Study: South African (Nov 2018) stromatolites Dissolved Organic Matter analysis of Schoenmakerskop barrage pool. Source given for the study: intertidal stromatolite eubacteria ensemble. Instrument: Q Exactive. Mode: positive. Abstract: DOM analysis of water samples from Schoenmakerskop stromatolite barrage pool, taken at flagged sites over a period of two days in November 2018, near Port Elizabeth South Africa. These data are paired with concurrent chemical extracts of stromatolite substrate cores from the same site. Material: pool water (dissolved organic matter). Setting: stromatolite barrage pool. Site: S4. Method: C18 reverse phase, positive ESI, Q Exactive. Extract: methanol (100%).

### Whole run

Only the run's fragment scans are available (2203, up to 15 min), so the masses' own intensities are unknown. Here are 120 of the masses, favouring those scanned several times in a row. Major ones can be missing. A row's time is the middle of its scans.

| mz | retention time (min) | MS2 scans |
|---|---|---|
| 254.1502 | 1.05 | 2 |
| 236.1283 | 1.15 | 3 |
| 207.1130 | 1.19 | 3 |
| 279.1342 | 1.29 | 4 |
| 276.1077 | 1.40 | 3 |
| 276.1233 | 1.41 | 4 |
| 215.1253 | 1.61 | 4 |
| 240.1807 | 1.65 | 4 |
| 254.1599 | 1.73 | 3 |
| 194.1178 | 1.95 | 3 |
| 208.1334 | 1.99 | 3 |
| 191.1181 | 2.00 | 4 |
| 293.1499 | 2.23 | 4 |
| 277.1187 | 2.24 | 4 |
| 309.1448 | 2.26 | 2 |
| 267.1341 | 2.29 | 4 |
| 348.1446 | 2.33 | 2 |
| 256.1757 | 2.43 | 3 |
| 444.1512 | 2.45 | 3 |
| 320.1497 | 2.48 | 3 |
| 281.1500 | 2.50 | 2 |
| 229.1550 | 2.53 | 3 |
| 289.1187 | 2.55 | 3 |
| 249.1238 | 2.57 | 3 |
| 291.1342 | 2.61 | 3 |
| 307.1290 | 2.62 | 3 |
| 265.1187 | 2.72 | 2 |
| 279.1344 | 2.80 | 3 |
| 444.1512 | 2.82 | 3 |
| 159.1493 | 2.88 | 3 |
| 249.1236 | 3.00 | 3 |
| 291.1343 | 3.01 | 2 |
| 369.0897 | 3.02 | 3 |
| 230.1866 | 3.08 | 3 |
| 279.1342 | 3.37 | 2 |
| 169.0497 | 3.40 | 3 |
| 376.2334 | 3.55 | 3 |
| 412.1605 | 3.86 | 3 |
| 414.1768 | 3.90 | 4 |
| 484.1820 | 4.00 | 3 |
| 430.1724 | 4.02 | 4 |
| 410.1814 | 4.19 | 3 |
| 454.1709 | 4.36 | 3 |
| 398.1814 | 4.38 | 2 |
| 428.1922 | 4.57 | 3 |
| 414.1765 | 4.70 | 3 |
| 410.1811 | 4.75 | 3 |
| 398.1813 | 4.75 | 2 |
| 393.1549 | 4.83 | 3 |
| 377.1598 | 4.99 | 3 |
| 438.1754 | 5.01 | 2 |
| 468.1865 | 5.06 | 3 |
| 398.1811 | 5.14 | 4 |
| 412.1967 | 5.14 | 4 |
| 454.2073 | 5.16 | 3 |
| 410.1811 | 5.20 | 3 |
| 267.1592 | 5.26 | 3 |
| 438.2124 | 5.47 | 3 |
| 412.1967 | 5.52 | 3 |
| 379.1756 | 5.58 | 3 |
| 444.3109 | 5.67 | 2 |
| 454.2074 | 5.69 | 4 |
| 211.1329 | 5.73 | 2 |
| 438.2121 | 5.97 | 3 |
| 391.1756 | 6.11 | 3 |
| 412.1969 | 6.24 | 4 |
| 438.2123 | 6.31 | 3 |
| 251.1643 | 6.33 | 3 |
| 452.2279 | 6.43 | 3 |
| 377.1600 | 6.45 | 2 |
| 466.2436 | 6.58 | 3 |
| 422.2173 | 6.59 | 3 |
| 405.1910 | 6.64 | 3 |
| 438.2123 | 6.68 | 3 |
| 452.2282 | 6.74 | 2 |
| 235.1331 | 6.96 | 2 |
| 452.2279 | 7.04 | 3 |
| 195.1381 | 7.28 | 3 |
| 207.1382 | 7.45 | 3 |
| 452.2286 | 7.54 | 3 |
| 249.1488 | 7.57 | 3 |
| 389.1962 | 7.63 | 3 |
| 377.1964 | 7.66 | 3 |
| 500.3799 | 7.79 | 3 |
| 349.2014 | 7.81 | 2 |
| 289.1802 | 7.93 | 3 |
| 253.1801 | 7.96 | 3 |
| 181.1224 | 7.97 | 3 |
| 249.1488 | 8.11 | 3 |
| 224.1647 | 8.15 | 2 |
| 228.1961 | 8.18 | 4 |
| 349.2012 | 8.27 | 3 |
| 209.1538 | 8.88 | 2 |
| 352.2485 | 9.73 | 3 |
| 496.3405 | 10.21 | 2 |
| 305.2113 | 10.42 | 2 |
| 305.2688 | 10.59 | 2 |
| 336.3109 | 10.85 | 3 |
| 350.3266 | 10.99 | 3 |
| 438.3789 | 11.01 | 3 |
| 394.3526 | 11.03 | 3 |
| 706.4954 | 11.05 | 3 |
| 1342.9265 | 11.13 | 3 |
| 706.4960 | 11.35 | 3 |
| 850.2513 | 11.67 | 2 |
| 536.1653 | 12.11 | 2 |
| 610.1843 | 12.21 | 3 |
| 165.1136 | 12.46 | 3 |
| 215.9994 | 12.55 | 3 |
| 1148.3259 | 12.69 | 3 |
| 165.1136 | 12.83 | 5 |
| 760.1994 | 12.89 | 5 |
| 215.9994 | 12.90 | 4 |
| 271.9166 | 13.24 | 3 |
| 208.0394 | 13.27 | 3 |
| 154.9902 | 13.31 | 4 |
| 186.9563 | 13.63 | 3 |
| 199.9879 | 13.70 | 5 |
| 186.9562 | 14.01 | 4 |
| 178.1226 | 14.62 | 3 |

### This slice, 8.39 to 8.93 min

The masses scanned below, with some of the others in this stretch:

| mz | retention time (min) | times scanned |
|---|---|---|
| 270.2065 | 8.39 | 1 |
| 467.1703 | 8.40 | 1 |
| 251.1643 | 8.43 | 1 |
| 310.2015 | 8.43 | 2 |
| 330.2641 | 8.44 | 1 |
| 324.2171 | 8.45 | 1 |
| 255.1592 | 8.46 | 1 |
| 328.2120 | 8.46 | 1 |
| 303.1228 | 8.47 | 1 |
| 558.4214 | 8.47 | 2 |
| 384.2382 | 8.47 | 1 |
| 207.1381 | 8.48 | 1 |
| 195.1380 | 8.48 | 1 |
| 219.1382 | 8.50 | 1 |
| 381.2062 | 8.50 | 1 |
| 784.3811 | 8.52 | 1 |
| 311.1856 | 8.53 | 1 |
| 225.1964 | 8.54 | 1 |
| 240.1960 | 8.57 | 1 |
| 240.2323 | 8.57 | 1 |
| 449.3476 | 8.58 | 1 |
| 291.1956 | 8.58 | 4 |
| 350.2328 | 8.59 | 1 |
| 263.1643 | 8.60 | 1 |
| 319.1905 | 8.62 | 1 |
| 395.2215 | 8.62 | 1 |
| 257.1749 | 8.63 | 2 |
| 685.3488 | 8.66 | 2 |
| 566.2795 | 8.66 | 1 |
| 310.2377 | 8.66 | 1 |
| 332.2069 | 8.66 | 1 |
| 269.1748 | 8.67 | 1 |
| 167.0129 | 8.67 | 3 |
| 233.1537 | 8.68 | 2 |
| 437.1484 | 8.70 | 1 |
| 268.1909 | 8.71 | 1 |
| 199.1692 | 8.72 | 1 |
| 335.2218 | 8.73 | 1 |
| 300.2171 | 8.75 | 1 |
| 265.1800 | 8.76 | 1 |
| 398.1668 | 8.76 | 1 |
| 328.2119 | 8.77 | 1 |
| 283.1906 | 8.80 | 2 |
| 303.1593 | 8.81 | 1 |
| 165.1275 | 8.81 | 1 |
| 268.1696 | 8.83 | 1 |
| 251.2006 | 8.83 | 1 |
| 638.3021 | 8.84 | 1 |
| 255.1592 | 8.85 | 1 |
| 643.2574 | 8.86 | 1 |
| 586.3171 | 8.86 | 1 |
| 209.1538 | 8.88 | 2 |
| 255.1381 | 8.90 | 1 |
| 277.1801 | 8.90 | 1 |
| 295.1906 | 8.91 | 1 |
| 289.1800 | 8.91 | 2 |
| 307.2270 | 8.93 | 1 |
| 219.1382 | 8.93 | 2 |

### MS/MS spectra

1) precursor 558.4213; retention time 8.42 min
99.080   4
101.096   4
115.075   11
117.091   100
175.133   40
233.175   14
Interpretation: Tentatively PPG (9), CC(O)COC(C)COC(C)COC(C)COC(C)COC(C)COC(C)COC(C)COC(C)CO (C27H56O10, [M+NH4]+). Confidence 0.67. Class: Organooxygen compounds.
Peaks: 99.080 = C6H11O+; 101.096 = C6H13O+; 115.075 = C6H11O2+; 117.091 = C6H13O2+; 175.133 = C9H19O3+; 233.175 = C12H25O4+
Structure candidates for C27H56O10 [M+NH4]+, most likely first: PPG (9), CC(O)COC(C)COC(C)COC(C)COC(C)COC(C)COC(C)COC(C)COC(C)CO (0.67); not listed (0.33)

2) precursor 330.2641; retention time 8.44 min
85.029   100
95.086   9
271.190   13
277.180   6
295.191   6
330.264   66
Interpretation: Lipid: CAR 11:0 (C18H35NO4, [M+H]+).
Peaks: 85.029 = C4H5O2+; 95.086 = C7H11+; 271.190 = C15H27O4+ (loss of C3H9N); 330.264 = precursor

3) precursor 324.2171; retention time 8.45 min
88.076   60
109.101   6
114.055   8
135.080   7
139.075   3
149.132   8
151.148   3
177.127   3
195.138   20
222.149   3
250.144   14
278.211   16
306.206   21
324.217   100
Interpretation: Composition C18H30NO4+; not identified further. Confidence 1.00.
Peaks: 88.076 = C4H10NO+; 109.101 = C8H13+; 114.055 = C5H8NO2+; 135.080 = C9H11O+ (loss of C9H19NO3); 139.075 = C8H11O2+ (loss of C10H19NO2); 149.132 = C11H17+ (loss of C7H13NO4); 151.148 = C11H19+ (loss of C7H11NO4); 177.127 = C12H17O+ (loss of C6H13NO3); 195.138 = C12H19O2+ (loss of C6H11NO2); 222.149 = C13H20NO2+ (loss of C5H10O2); 250.144 = C14H20NO3+ (loss of C4H10O); 278.211 = C17H28NO2+ (loss of CH2O2); 306.206 = C18H28NO3+ (loss of H2O); 324.217 = precursor

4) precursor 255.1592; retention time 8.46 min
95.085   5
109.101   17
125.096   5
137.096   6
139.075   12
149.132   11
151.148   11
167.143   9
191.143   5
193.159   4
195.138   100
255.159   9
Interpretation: Composition C14H23O4+; not identified further. Confidence 0.99.
Peaks: 95.085 = C7H11+ (loss of C7H12O4); 109.101 = C8H13+ (loss of C6H10O4); 125.096 = C8H13O+ (loss of C6H10O3); 137.096 = C9H13O+ (loss of C5H10O3); 139.075 = C8H11O2+ (loss of C6H12O2); 149.132 = C11H17+ (loss of C3H6O4); 151.148 = C11H19+ (loss of C3H4O4); 167.143 = C11H19O+ (loss of C3H4O3); 191.143 = C13H19O+ (loss of CH2O2 + H2O); 193.159 = C13H21O+ (loss of CH2O3); 195.138 = C12H19O2+ (loss of C2H4O2); 255.159 = precursor

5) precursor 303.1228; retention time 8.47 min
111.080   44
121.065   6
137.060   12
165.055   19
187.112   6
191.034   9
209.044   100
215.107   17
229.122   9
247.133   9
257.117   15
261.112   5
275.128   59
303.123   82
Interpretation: Composition C17H19O5+; not identified further. Confidence 0.99.
Peaks: 111.080 = C7H11O+ (loss of C10H8O4); 121.065 = C8H9O+ (loss of C9H10O4); 137.060 = C8H9O2+ (loss of C9H10O3); 165.055 = C9H9O3+ (loss of C8H10O2); 187.112 = C13H15O+ (loss of C4H4O4); 191.034 = C10H7O4+ (loss of C7H12O); 209.044 = C10H9O5+ (loss of C7H10); 215.107 = C14H15O2+ (loss of C3H4O3); 229.122 = C15H17O2+ (loss of C2H2O3); 247.133 = C15H19O3+ (loss of C2O2); 257.117 = C16H17O3+ (loss of CH2O2); 261.112 = C15H17O4+ (loss of C2H2O); 275.128 = C16H19O4+ (loss of CO); 303.123 = precursor

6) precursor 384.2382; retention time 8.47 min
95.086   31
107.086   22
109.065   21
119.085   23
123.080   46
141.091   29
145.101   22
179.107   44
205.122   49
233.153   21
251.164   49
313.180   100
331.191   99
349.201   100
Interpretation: C20H34NO6+; most likely C20H30O6 as [M+NH4]+. No structure assigned. Confidence 0.99.
Peaks: 95.086 = C7H11+; 107.086 = C8H11+; 109.065 = C7H9O+; 119.085 = C9H11+; 123.080 = C8H11O+; 141.091 = C8H13O2+; 145.101 = C11H13+; 179.107 = C11H15O2+; 205.122 = C13H17O2+ (loss of C7H17NO4); 233.153 = C15H21O2+ (loss of C5H13NO4); 251.164 = C15H23O3+ (loss of C5H11NO3); 313.180 = C20H25O3+; 331.191 = C20H27O4+ (loss of 2 H2O + NH3); 349.201 = C20H29O5+ (loss of H2O + NH3)

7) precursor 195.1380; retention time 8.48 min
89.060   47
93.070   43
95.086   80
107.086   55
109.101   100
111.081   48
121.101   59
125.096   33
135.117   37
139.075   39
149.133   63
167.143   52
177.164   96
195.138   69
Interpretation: Composition C12H19O2+; not identified further. Confidence 1.00.
Peaks: 93.070 = C7H9+ (loss of C5H10O2); 95.086 = C7H11+ (loss of C5H8O2); 107.086 = C8H11+ (loss of C4H8O2); 109.101 = C8H13+ (loss of C4H6O2); 111.081 = C7H11O+ (loss of C5H8O); 125.096 = C8H13O+ (loss of C4H6O); 135.117 = C10H15+ (loss of C2H4O2); 139.075 = C8H11O2+ (loss of C4H8); 149.133 = C11H17+ (loss of CH2O2); 167.143 = C11H19O+ (loss of CO); 195.138 = precursor

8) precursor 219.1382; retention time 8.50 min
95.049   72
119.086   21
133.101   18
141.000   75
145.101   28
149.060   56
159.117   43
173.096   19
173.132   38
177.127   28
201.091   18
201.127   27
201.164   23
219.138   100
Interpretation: Composition C14H19O2+; not identified further. Confidence 1.00.
Peaks: 95.049 = C6H7O+ (loss of C8H12O); 119.086 = C9H11+ (loss of C5H8O2); 133.101 = C10H13+ (loss of C4H6O2); 145.101 = C11H13+ (loss of C3H6O2); 149.060 = C9H9O2+ (loss of C5H10); 159.117 = C12H15+ (loss of C2H4O2); 173.096 = C12H13O+ (loss of C2H6O); 173.132 = C13H17+ (loss of CH2O2); 177.127 = C12H17O+ (loss of C2H2O); 201.127 = C14H17O+ (loss of H2O); 219.138 = precursor

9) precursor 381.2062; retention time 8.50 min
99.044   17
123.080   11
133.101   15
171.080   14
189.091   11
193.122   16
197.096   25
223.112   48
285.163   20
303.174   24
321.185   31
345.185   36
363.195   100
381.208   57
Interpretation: Composition C24H29O4+; not identified further. Confidence 0.98.
Peaks: 99.044 = C5H7O2+; 123.080 = C8H11O+; 133.101 = C10H13+; 171.080 = C12H11O+; 189.091 = C12H13O2+ (loss of C12H16O2); 193.122 = C12H17O2+ (loss of C12H12O2); 197.096 = C14H13O+ (loss of C10H16O3); 223.112 = C16H15O+ (loss of C8H14O3); 285.163 = C22H21+; 303.174 = C22H23O+ (loss of C2H6O3); 321.185 = C22H25O2+ (loss of C2H4O2); 345.185 = C24H25O2+ (loss of 2 H2O); 363.195 = C24H27O3+ (loss of H2O); 381.208 = precursor

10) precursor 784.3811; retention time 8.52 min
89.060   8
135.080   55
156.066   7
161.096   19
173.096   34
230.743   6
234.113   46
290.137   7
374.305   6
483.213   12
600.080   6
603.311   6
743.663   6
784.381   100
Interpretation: By mass alone: 156.066 C7H10NO3+, 135.080 C9H11O+, 89.060 C4H9O2+. No formula scored well. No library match.

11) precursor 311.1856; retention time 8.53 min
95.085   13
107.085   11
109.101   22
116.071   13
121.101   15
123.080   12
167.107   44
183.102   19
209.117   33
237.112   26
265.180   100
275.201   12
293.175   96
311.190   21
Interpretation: Composition C17H27O5+; not identified further. Confidence 0.97.
Peaks: 95.085 = C7H11+; 107.085 = C8H11+; 109.101 = C8H13+; 123.080 = C8H11O+ (loss of C9H16O4); 167.107 = C10H15O2+ (loss of C7H12O3); 183.102 = C10H15O3+ (loss of C7H12O2); 209.117 = C12H17O3+ (loss of C5H10O2); 237.112 = C13H17O4+ (loss of C4H10O); 265.180 = C16H25O3+ (loss of CH2O2); 293.175 = C17H25O4+ (loss of H2O)

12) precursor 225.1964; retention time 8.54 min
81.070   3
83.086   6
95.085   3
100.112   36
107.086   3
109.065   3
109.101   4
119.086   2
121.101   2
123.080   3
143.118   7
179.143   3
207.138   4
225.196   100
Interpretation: Tentatively Dicyclohexylurea, O=C(NC1CCCCC1)NC1CCCCC1 (C13H24N2O, [M+H]+). Confidence 0.70.
Peaks: 81.070 = C6H9+ (loss of C7H16N2O); 83.086 = C6H11+ (loss of C7H14N2O); 95.085 = C7H11+ (loss of C6H14N2O); 100.112 = C6H14N+ (loss of C7H11NO); 107.086 = C8H11+ (loss of C5H14N2O); 109.065 = C7H9O+ (loss of C6H16N2); 109.101 = C8H13+ (loss of C5H12N2O); 119.086 = C9H11+; 123.080 = C8H11O+ (loss of C5H14N2); 143.118 = C7H15N2O+ (loss of C6H10); 179.143 = C12H19O+ (loss of CH6N2); 225.196 = precursor
Structure candidates for C13H24N2O [M+H]+, most likely first: Dicyclohexylurea, O=C(NC1CCCCC1)NC1CCCCC1 (0.70); not listed (0.30)

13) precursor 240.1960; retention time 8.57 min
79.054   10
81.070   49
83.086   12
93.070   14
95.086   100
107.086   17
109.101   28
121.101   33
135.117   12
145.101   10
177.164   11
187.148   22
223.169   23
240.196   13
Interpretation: Composition C14H26NO2+; not identified further. Confidence 0.99.
Peaks: 79.054 = C6H7+ (loss of C8H19NO2); 81.070 = C6H9+ (loss of C8H17NO2); 83.086 = C6H11+ (loss of C8H15NO2); 93.070 = C7H9+ (loss of C7H17NO2); 95.086 = C7H11+ (loss of C7H15NO2); 107.086 = C8H11+ (loss of C6H15NO2); 109.101 = C8H13+ (loss of C6H13NO2); 135.117 = C10H15+ (loss of C4H11NO2); 145.101 = C11H13+; 177.164 = C13H21+ (loss of CH5NO2); 187.148 = C14H19+ (loss of 2 H2O + NH3); 223.169 = C14H23O2+ (loss of NH3); 240.196 = precursor

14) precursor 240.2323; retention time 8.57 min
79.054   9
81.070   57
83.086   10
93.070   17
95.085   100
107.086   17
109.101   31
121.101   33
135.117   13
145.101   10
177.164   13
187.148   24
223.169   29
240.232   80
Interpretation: Composition C15H30NO+; not identified further. Confidence 0.99.
Peaks: 79.054 = C6H7+; 81.070 = C6H9+ (loss of C9H21NO); 83.086 = C6H11+ (loss of C9H19NO); 93.070 = C7H9+; 95.085 = C7H11+ (loss of C8H19NO); 107.086 = C8H11+; 109.101 = C8H13+ (loss of C7H17NO); 177.164 = C13H21+; 240.232 = precursor

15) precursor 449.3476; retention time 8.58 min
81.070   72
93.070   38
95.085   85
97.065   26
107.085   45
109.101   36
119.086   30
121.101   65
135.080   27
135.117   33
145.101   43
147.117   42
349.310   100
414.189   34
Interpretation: Ranked ion formulas (unconfirmed): C24H49O7+ 0.84. Top candidate: [M+H]+ of C24H48O7. If C24H49O7+: fragments: 349.310 C23H41O2+, 147.117 C11H15+, 145.101 C11H13+, 135.117 C10H15+, 135.080 C9H11O+, 119.086 C9H11+, 109.101 C8H13+, 107.085 C8H11+, 97.065 C6H9O+, 95.085 C7H11+, 93.070 C7H9+, 81.070 C6H9+. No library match.

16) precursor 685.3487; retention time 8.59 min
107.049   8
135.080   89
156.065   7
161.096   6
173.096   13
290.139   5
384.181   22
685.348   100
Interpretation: C40H49N2O8+; most likely C40H48N2O8 as [M+H]+. No structure assigned. Confidence 0.89. Class: Benzene and substituted derivatives.
Peaks: 107.049 = C7H7O+; 135.080 = C9H11O+; 156.065 = C7H10NO3+; 161.096 = C11H13O+; 173.096 = C12H13O+; 290.139 = C16H20NO4+; 384.181 = C22H26NO5+; 685.348 = precursor
Structure candidates for C40H48N2O8 [M+H]+, most likely first: CC(C)(c1ccc(O)cc1)c1ccc(OCC(O)CNC(=O)CCC(=O)NCC(O)COc2ccc(C(C)(C)c3ccc(O)cc3)cc2)cc1 (in silico) (0.22); not listed (0.78)

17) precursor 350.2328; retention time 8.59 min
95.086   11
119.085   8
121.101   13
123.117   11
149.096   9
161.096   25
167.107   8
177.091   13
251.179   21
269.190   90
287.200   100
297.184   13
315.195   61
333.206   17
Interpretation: C20H32NO4+; most likely C20H28O4 as [M+NH4]+. No structure assigned. Confidence 0.99.
Peaks: 95.086 = C7H11+; 119.085 = C9H11+; 123.117 = C9H15+; 149.096 = C10H13O+; 161.096 = C11H13O+ (loss of C9H19NO3); 167.107 = C10H15O2+ (loss of C10H17NO2); 177.091 = C11H13O2+ (loss of C9H19NO2); 251.179 = C19H23+; 269.190 = C19H25O+; 287.200 = C19H27O2+ (loss of CH5NO2); 297.184 = C20H25O2+ (loss of 2 H2O + NH3); 315.195 = C20H27O3+ (loss of H2O + NH3); 333.206 = C20H29O4+ (loss of NH3)

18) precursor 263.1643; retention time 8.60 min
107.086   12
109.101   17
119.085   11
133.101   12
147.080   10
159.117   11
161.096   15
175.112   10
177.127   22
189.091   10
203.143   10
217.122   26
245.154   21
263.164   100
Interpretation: Composition C16H23O3+; not identified further. Confidence 1.00.
Peaks: 107.086 = C8H11+ (loss of C8H12O3); 109.101 = C8H13+ (loss of C8H10O3); 119.085 = C9H11+ (loss of C7H12O3); 133.101 = C10H13+ (loss of C6H10O3); 147.080 = C10H11O+ (loss of C6H12O2); 159.117 = C12H15+ (loss of C4H8O3); 161.096 = C11H13O+ (loss of C5H10O2); 175.112 = C12H15O+ (loss of C4H8O2); 177.127 = C12H17O+ (loss of C4H6O2); 189.091 = C12H13O2+ (loss of C4H10O); 203.143 = C14H19O+ (loss of C2H4O2); 217.122 = C14H17O2+ (loss of C2H6O); 245.154 = C16H21O2+ (loss of H2O); 263.164 = precursor

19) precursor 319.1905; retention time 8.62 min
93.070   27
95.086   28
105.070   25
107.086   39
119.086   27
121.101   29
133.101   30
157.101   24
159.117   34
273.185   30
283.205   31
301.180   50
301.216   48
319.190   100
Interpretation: Composition C19H27O4+; not identified further. Confidence 1.00.
Peaks: 93.070 = C7H9+; 95.086 = C7H11+; 105.070 = C8H9+; 107.086 = C8H11+; 119.086 = C9H11+; 133.101 = C10H13+ (loss of C9H14O4); 157.101 = C12H13+ (loss of C7H14O4); 159.117 = C12H15+ (loss of C7H12O4); 273.185 = C18H25O2+ (loss of CH2O2); 301.180 = C19H25O3+ (loss of H2O); 319.190 = precursor

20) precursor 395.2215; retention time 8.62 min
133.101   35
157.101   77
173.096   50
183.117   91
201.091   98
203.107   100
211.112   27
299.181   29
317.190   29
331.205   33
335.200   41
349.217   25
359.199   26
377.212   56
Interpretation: Losses from the precursor: 2 H2O to 359.199, CH2O2 to 349.217, C2H4O2 to 335.200, CH2O2 + H2O to 331.205. Ranked ion formulas (unconfirmed): C25H31O4+ 0.81; C17H35N2O6S+ 0.18. If C25H31O4+: fragments: 377.212 C25H29O3+, 349.217 C24H29O2+, 335.200 C23H27O2+, 331.205 C24H27O+, 317.190 C23H25O+, 211.112 C15H15O+, 203.107 C13H15O2+, 201.091 C13H13O2+, 183.117 C14H15+, 173.096 C12H13O+, 157.101 C12H13+, 133.101 C10H13+. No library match.

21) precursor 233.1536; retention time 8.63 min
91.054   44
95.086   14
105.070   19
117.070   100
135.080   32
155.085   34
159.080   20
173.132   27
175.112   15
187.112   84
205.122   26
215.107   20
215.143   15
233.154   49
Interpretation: Composition C15H21O2+; not identified further. Confidence 1.00.
Peaks: 91.054 = C7H7+ (loss of C8H14O2); 95.086 = C7H11+ (loss of C8H10O2); 105.070 = C8H9+ (loss of C7H12O2); 117.070 = C9H9+ (loss of C6H12O2); 135.080 = C9H11O+ (loss of C6H10O); 155.085 = C12H11+; 159.080 = C11H11O+ (loss of C4H10O); 173.132 = C13H17+ (loss of C2H4O2); 175.112 = C12H15O+ (loss of C3H6O); 187.112 = C13H15O+ (loss of C2H6O); 205.122 = C13H17O2+ (loss of C2H4); 215.143 = C15H19O+ (loss of H2O); 233.154 = precursor

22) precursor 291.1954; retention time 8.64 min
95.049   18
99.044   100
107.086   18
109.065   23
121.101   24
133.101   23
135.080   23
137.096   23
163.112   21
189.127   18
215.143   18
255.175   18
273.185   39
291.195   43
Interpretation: Composition C18H27O3+; not identified further. Confidence 1.00.
Peaks: 95.049 = C6H7O+ (loss of C12H20O2); 99.044 = C5H7O2+ (loss of C13H20O); 107.086 = C8H11+ (loss of C10H16O3); 109.065 = C7H9O+ (loss of C11H18O2); 133.101 = C10H13+ (loss of C8H14O3); 135.080 = C9H11O+ (loss of C9H16O2); 137.096 = C9H13O+ (loss of C9H14O2); 163.112 = C11H15O+ (loss of C7H12O2); 189.127 = C13H17O+ (loss of C5H10O2); 215.143 = C15H19O+ (loss of C3H8O2); 255.175 = C18H23O+ (loss of 2 H2O); 273.185 = C18H25O2+ (loss of H2O); 291.195 = precursor

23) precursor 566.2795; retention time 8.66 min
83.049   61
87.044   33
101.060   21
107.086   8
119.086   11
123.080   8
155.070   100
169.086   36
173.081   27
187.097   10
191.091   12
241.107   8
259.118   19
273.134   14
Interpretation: C25H44NO13+; most likely C25H40O13 as [M+NH4]+. No structure assigned. Confidence 0.96. Class: Carboxylic acids and derivatives.
Peaks: 83.049 = C5H7O+; 87.044 = C4H7O2+; 101.060 = C5H9O2+; 107.086 = C8H11+; 119.086 = C9H11+; 123.080 = C8H11O+; 155.070 = C8H11O3+; 169.086 = C9H13O3+; 173.081 = C8H13O4+; 187.097 = C9H15O4+; 191.091 = C8H15O5+; 241.107 = C12H17O5+; 259.118 = C12H19O6+

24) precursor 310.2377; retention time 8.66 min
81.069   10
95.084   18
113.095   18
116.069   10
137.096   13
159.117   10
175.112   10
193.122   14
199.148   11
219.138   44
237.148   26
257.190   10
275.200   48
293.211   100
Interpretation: C18H32NO3+; most likely C18H28O3 as [M+NH4]+. No structure assigned. Confidence 0.88.
Peaks: 137.096 = C9H13O+ (loss of C9H19NO2); 159.117 = C12H15+; 193.122 = C12H17O2+ (loss of C6H15NO); 199.148 = C15H19+; 237.148 = C14H21O3+ (loss of C4H11N); 257.190 = C18H25O+ (loss of 2 H2O + NH3); 275.200 = C18H27O2+ (loss of H2O + NH3); 293.211 = C18H29O3+ (loss of NH3)

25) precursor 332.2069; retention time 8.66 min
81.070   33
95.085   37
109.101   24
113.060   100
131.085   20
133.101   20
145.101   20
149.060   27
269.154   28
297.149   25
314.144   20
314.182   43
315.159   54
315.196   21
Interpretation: Best ion formula, uncertain: C16H30NO6+. This ion alone may not settle the call. Confidence 0.85.
Peaks: 81.070 = C6H9+; 95.085 = C7H11+; 109.101 = C8H13+; 113.060 = C6H9O2+; 131.085 = C10H11+; 133.101 = C10H13+; 145.101 = C11H13+; 149.060 = C9H9O2+

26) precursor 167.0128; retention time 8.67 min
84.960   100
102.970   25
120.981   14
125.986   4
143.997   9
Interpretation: Reads as inorganic or metal-containing ion. Confidence 0.80.

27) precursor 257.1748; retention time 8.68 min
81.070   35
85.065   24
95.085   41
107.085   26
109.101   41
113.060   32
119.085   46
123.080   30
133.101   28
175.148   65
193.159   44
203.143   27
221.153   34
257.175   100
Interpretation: Tentatively the lipid FA 14:2;O2 (C14H24O4, [M+H]+). Confidence 0.63.
Peaks: 81.070 = C6H9+ (loss of C8H16O4); 85.065 = C5H9O+ (loss of C9H16O3); 95.085 = C7H11+ (loss of C7H14O4); 107.085 = C8H11+ (loss of C6H14O4); 109.101 = C8H13+ (loss of C6H12O4); 113.060 = C6H9O2+ (loss of C8H16O2); 119.085 = C9H11+; 123.080 = C8H11O+ (loss of C6H14O3); 133.101 = C10H13+; 175.148 = C13H19+; 193.159 = C13H21O+ (loss of CH2O2 + H2O); 203.143 = C14H19O+ (loss of 3 H2O); 221.153 = C14H21O2+ (loss of 2 H2O); 257.175 = precursor

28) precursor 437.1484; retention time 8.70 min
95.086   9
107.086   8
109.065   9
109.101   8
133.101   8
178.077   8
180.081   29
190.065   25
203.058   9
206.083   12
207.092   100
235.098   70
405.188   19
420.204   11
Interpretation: Level 3: C22H21ClN6O2 | [M+H]+ | Losartan carboxylic acid or isomer | CCCCc1nc(Cl)c(C(=O)O)n1Cc1ccc(-c2ccccc2-c2nn[nH]n2)cc1. Belongs to Benzene and substituted derivatives.
Peaks: 180.081 = C13H10N+; 190.065 = C14H8N+; 203.058 = C8H12ClN2O2+; 206.083 = C14H10N2+•; 207.092 = C14H11N2+; 235.098 = C14H11N4+

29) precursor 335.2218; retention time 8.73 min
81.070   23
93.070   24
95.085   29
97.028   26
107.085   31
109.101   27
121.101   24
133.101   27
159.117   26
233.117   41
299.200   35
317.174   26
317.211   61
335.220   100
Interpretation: Composition C20H31O4+; not identified further. Confidence 0.99.
Peaks: 81.070 = C6H9+; 93.070 = C7H9+; 95.085 = C7H11+; 97.028 = C5H5O2+; 107.085 = C8H11+; 109.101 = C8H13+; 133.101 = C10H13+; 159.117 = C12H15+ (loss of C8H16O4); 233.117 = C14H17O3+ (loss of C6H14O); 299.200 = C20H27O2+ (loss of 2 H2O); 317.211 = C20H29O3+ (loss of H2O); 335.220 = precursor

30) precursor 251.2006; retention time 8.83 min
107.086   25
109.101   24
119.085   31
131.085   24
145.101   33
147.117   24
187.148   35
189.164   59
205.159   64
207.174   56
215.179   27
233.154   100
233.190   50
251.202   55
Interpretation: Losses from the precursor: H2O to 233.190, 2 H2O to 215.179, C2H6O to 205.159. By mass alone: 147.117 C11H15+, 119.085 C9H11+, 109.101 C8H13+, 107.086 C8H11+. No formula scored well. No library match.

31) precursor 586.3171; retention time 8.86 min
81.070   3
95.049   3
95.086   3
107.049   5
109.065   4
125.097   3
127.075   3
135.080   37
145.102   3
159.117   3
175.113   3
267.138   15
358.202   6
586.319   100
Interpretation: Ranked ion formulas (unconfirmed): C36H44NO6+ 0.53. If C36H44NO6+: fragment formulas: 358.202 C21H28NO4+, 267.138 C18H19O2+, 159.117 C12H15+, 145.102 C11H13+, 135.080 C9H11O+, 127.075 C7H11O2+, 125.097 C8H13O+, 109.065 C7H9O+, 107.049 C7H7O+, 95.086 C7H11+, 95.049 C6H7O+, 81.070 C6H9+. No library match.

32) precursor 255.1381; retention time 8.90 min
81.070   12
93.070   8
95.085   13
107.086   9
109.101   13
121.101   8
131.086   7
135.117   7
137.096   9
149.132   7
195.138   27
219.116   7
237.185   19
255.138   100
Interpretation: Composition C17H19O2+; not identified further. Confidence 0.99.
Peaks: 81.070 = C6H9+ (loss of C11H10O2); 93.070 = C7H9+ (loss of C10H10O2); 95.085 = C7H11+ (loss of C10H8O2); 107.086 = C8H11+ (loss of C9H8O2); 109.101 = C8H13+ (loss of C9H6O2); 131.086 = C10H11+ (loss of C7H8O2); 135.117 = C10H15+ (loss of C7H4O2); 137.096 = C9H13O+ (loss of C8H6O); 219.116 = C17H15+ (loss of 2 H2O); 255.138 = precursor

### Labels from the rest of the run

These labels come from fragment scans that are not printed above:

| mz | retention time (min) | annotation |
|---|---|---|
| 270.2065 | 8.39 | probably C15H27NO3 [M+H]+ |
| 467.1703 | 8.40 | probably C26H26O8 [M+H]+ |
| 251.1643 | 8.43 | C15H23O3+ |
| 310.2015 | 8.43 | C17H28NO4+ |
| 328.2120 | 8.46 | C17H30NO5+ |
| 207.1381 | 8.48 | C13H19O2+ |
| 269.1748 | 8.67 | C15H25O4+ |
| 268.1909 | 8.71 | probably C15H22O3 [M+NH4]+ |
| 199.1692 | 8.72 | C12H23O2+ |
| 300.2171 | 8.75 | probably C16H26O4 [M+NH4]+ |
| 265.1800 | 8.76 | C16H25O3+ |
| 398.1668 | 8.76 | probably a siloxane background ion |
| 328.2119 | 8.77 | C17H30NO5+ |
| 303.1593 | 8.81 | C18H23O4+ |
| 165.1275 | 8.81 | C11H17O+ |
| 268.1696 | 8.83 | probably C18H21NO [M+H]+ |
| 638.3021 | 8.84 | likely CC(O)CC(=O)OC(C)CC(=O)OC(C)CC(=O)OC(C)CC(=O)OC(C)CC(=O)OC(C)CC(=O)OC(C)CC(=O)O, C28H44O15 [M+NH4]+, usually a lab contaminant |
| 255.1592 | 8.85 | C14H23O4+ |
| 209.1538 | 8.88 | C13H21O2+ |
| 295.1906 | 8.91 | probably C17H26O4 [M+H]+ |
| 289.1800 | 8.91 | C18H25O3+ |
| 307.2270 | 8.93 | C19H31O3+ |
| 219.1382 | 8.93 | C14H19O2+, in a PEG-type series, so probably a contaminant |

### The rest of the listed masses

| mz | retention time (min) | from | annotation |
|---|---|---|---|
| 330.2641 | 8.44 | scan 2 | CAR 11:0, C18H35NO4 [M+H]+ |
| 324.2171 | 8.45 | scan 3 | C18H30NO4+ |
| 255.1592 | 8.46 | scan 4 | C14H23O4+ |
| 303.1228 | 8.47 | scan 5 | C17H19O5+ |
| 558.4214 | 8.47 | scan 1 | tentatively PPG (9), C27H56O10 [M+NH4]+, usually a lab contaminant |
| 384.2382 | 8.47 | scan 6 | probably C20H30O6 [M+NH4]+ |
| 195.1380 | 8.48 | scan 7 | C12H19O2+ |
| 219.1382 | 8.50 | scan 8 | C14H19O2+, in a PEG-type series, so probably a contaminant |
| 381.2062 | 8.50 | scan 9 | C24H29O4+ |
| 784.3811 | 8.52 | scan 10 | unlabelled |
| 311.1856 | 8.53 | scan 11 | C17H27O5+ |
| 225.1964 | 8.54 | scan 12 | tentatively Dicyclohexylurea, C13H24N2O [M+H]+, usually a lab contaminant |
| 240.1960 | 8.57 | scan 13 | C14H26NO2+ |
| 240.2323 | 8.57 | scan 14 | C15H30NO+ |
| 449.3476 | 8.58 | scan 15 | unlabelled |
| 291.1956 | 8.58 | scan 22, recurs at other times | C18H27O3+ (perhaps background, or a peak's tail) |
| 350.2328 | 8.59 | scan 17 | probably C20H28O4 [M+NH4]+ |
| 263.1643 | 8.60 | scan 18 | C16H23O3+, in a PEG-type series, so probably a contaminant |
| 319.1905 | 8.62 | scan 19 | C19H27O4+ |
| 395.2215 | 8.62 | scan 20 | unlabelled |
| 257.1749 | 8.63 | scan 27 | tentatively FA 14:2;O2, C14H24O4 [M+H]+ |
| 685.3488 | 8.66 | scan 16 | probably C40H48N2O8 [M+H]+ |
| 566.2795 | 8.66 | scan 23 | probably C25H40O13 [M+NH4]+ |
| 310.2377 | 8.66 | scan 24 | probably C18H28O3 [M+NH4]+ |
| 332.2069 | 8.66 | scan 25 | tentatively C16H30NO6+ |
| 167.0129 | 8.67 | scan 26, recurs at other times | probably an inorganic or metal-containing ion (perhaps background, or a peak's tail) |
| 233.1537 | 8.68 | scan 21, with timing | probably [M+H-H2O]+ of the molecule that gives 268.1909 (C15H22O3) |
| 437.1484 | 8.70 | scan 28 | tentatively Losartan carboxylic acid or an isomer, C22H21ClN6O2 [M+H]+ |
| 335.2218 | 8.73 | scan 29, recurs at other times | C20H31O4+ (perhaps background, or a peak's tail) |
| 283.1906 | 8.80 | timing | probably [M+H]+ of the molecule that gives 300.2171 (C16H26O4) |
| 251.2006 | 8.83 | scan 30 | unlabelled |
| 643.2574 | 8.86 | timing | probably [M+Na]+ of the molecule that gives 638.3021 (C28H44O15), usually a lab contaminant |
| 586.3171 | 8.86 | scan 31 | unlabelled |
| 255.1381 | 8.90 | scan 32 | C17H19O2+ |
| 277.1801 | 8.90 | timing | probably [M+H-H2O]+ of the molecule that gives 295.1906 (C17H26O4) |

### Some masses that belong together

- At 8.71 min, 2 masses probably come from one molecule, C15H22O3: 268.1909 [M+NH4]+ and 233.1537 [M+H-H2O]+.
- At 8.75 min, 2 masses probably come from one molecule, C16H26O4: 300.2171 [M+NH4]+ and 283.1906 [M+H]+.
- At 8.84 min, 2 masses probably come from one molecule, likely CC(O)CC(=O)OC(C)CC(=O)OC(C)CC(=O)OC(C)CC(=O)OC(C)CC(=O)OC(C)CC(=O)OC(C)CC(=O)O (C28H44O15), usually a lab contaminant: 638.3021 [M+NH4]+ and 643.2574 [M+Na]+.
- At 8.91 min, 2 masses probably come from one molecule, C17H26O4: 295.1906 [M+H]+ and 277.1801 [M+H-H2O]+.